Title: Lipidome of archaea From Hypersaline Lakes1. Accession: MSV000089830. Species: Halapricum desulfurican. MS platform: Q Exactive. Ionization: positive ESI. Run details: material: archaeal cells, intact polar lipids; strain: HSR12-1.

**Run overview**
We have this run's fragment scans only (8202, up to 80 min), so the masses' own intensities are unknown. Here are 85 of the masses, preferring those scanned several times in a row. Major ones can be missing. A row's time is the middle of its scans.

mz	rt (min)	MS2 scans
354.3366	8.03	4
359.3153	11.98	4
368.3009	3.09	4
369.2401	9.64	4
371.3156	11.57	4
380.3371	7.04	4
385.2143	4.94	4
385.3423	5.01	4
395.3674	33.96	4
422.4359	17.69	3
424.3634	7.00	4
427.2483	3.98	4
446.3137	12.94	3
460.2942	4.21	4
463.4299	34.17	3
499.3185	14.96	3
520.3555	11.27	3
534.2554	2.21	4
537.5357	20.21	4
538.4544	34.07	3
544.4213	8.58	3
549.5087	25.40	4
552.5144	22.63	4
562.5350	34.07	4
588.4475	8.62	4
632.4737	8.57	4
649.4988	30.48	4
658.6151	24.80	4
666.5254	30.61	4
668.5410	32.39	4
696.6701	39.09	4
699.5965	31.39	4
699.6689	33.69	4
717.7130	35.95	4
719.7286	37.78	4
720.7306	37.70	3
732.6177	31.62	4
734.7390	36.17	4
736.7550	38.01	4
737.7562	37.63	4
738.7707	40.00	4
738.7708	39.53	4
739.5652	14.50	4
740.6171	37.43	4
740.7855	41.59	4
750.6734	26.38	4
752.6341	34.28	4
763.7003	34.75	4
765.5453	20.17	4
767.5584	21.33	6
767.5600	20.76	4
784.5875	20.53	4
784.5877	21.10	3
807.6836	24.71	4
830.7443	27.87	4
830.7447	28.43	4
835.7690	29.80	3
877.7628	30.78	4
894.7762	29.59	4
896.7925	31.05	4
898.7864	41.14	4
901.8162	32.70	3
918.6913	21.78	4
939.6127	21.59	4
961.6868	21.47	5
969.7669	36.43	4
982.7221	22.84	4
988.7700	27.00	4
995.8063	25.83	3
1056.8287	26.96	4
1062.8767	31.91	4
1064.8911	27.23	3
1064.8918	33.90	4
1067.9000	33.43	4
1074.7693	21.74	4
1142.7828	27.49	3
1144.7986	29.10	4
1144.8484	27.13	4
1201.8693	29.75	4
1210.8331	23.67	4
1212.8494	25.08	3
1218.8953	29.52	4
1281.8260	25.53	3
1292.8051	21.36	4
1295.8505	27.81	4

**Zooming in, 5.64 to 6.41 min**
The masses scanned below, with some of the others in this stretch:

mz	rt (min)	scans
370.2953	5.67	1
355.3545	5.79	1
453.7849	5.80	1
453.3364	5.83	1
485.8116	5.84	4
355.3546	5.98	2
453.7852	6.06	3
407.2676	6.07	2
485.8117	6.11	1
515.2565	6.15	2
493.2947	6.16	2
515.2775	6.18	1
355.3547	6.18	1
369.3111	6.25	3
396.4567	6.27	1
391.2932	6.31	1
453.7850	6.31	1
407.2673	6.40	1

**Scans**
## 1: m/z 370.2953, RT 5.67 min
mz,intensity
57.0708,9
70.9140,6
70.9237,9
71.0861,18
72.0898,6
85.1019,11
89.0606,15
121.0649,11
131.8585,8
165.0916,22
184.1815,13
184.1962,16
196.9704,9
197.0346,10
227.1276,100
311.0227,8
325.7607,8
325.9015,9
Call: Assigned ions: 165.0916 C10H13O2+, 121.0649 C8H9O+, 85.1019 C6H13+, 71.0861 C5H11+, 57.0708 C4H9+. The ion is C21H40NO4+.

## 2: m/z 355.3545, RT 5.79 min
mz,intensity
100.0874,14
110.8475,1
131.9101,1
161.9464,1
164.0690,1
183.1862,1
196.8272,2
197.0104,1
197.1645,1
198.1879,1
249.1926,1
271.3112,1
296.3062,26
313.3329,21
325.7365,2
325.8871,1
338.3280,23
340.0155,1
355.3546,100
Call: Mass differences fit NH3 to 338.3280. Peaks explained: 183.1862 C11H23N2+, 100.0874 C4H10N3+. C19H43N6+; most likely C19H42N6 as [M+H]+. No structure assigned.

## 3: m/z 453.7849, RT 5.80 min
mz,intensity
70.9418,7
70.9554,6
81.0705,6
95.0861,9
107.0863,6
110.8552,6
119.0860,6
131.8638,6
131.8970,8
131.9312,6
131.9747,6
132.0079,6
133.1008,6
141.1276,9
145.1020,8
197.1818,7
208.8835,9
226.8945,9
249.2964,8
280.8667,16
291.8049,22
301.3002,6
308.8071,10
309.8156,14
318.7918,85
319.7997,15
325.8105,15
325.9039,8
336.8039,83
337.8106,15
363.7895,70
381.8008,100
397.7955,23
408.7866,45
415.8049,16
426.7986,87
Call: Reads as inorganic or metal-containing ion. Estimated probability 0.80.

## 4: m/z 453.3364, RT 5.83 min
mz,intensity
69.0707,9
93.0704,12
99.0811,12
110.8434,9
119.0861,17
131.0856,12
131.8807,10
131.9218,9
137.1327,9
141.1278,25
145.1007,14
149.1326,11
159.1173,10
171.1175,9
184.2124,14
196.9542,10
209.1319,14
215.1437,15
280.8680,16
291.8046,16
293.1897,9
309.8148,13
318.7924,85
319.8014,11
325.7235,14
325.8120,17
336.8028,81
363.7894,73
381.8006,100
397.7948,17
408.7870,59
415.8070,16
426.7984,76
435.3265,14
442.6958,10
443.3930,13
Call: Mass differences fit H2O to 435.3265. Ion formula probably C30H45O3+. This spectrum alone may not be enough to confirm it. Some main peaks are unassigned, so the spectrum may be mixed.

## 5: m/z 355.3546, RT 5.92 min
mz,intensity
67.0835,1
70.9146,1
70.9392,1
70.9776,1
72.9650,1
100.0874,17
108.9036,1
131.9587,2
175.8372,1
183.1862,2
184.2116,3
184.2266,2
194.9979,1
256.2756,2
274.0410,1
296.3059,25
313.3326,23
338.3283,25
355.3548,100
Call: Mass differences fit NH3 to 338.3283. Fragments with one fitting formula: 100.0874 C4H10N3+.

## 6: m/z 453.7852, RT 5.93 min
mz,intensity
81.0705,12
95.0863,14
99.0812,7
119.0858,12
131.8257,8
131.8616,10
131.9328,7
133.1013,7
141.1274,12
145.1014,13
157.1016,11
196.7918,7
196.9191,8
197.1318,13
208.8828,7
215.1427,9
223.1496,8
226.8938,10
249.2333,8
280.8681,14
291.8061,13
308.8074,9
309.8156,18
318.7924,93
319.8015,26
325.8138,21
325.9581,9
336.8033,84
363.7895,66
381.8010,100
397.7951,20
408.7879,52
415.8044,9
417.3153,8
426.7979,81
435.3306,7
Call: Reads as inorganic or metal-containing ion. Estimated probability 0.80.

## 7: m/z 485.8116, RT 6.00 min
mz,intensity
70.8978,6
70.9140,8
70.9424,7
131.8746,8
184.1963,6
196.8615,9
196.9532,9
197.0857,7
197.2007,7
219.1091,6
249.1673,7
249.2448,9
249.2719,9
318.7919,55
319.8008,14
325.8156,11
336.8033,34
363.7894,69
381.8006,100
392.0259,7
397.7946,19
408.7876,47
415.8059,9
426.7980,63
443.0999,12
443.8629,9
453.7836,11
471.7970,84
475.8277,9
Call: Reads as inorganic or metal-containing ion. Estimated probability 0.80.

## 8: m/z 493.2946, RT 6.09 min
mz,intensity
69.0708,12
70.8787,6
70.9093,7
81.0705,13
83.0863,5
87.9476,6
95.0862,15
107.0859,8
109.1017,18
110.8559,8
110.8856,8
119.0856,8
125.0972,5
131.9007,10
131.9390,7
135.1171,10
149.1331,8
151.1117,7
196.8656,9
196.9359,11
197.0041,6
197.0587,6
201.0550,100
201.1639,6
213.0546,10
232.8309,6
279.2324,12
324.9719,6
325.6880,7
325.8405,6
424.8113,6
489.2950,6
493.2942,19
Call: Fragments with one fitting formula: 135.1171 C10H15+, 109.1017 C8H13+, 107.0859 C8H11+, 95.0862 C7H11+, 81.0705 C6H9+. Tentative formulas, best first: C31H41O5+, score 0.25.

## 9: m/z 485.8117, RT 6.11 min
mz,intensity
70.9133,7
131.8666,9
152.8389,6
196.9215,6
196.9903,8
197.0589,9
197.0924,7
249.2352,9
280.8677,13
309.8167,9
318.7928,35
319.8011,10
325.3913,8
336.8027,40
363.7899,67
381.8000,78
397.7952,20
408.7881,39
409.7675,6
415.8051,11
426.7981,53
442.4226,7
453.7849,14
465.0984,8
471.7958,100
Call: Reads as inorganic or metal-containing ion. Estimated probability 0.80.

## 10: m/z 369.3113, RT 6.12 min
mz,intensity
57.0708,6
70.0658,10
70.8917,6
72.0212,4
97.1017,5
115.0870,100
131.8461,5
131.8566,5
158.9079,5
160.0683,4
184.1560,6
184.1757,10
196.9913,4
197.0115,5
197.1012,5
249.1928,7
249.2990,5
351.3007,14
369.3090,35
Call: [M+H-H2O]+ of C21H42N2O4; a weak lead is 3-hydroxyhexadecanoyl ornithine, CCCCCCCCCCCCCC(O)CC(=O)NC(CCCN)C(=O)O or something close to it. Estimated probability 0.62. Likely class: Carboxylic acids and derivatives.
Candidates, with the chance of each:
  6% 3-hydroxyhexadecanoyl ornithine, CCCCCCCCCCCCCC(O)CC(=O)NC(CCCN)C(=O)O as [M+H-H2O]+
  5% 3-hydroxy-N-[(3R)-2-oxopiperidin-3-yl]hexadecanamide, CCCCCCCCCCCCCC(O)CC(=O)NC1CCCNC1=O as [M+H]+
  89% other

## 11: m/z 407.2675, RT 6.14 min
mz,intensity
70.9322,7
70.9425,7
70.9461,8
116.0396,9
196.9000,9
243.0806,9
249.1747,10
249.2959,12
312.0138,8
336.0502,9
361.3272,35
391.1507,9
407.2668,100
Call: The ion is C21H40KN2O3+. This ion alone may not settle the call.

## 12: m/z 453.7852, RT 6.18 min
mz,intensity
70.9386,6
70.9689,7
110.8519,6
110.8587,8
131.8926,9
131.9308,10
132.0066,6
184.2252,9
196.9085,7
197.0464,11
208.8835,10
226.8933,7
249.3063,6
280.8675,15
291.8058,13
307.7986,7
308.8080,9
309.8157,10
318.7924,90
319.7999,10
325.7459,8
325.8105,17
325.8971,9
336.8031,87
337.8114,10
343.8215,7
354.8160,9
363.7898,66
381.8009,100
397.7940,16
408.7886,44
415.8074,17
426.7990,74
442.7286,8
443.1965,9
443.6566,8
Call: Reads as inorganic or metal-containing ion. Estimated probability 0.80.

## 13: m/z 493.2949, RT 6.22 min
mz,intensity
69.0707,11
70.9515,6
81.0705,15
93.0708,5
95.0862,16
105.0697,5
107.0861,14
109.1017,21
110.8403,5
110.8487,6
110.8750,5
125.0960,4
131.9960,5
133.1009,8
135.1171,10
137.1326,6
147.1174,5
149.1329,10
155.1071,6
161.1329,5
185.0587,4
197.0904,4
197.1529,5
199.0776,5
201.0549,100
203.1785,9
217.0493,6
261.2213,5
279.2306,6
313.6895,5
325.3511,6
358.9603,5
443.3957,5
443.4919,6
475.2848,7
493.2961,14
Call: Fragments with one fitting formula: 149.1329 C11H17+, 109.1017 C8H13+, 107.0861 C8H11+, 95.0862 C7H11+, 81.0705 C6H9+.

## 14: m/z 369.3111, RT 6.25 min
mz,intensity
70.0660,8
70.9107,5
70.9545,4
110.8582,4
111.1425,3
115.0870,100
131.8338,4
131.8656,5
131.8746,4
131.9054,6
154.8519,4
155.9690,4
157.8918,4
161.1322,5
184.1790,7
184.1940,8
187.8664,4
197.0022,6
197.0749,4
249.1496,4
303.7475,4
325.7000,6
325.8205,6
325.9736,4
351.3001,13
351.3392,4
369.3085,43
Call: Fragments: 115.0870 C5H11N2O+, 70.0660 C4H8N+. C21H41N2O3+; most likely C21H40N2O3 as [M+H]+. No structure assigned. Estimated probability 0.82.

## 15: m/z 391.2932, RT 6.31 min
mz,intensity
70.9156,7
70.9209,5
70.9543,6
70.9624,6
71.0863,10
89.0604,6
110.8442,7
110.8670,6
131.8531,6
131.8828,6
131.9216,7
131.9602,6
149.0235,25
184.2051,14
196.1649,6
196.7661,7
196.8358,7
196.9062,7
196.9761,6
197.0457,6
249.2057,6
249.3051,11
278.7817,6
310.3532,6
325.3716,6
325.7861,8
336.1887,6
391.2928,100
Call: Comes out with scan 14, and together they fit one molecule, C21H40N2O3, as [M+H]+ there and [M+Na]+ here. So this ion is probably C21H40N2NaO3+.

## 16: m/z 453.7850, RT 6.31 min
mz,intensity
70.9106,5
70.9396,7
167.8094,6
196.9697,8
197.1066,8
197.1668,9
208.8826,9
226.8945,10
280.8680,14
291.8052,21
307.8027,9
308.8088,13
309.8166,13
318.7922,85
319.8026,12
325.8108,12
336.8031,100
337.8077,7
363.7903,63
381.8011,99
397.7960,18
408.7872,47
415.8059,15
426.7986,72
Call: Reads as inorganic or metal-containing ion. Estimated probability 0.80.

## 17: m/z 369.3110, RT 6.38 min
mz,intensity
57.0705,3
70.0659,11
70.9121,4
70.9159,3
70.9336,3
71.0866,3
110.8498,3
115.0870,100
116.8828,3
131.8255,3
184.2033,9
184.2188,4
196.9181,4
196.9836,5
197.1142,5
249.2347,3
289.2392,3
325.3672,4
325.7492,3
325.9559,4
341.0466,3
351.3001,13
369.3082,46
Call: Ion formula probably C21H41N2O3+. A better scan would help confirm this. Estimated probability 0.79.

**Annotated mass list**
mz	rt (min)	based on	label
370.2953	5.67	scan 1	probably C21H40NO4+
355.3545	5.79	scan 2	probably C19H42N6 [M+H]+
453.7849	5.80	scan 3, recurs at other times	probably an inorganic or metal-containing ion (perhaps background, or a peak's tail)
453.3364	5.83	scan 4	tentatively C30H45O3+ (the spectrum may be mixed)
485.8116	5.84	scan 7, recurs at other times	probably an inorganic or metal-containing ion (perhaps background, or a peak's tail)
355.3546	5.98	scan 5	unknown
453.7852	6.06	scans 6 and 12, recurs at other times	probably an inorganic or metal-containing ion (perhaps background, or a peak's tail)
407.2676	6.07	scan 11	probably C21H40KN2O3+
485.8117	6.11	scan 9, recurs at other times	probably an inorganic or metal-containing ion (perhaps background, or a peak's tail)
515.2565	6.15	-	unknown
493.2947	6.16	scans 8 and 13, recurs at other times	unknown (perhaps background, or a peak's tail)
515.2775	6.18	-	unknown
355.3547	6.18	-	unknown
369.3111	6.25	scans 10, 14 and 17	tentatively 3-hydroxyhexadecanoyl ornithine or an isomer, C21H42N2O4 [M+H-H2O]+
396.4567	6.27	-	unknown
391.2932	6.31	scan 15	tentatively C21H40N2NaO3+
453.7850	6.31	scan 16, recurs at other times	probably an inorganic or metal-containing ion (perhaps background, or a peak's tail)
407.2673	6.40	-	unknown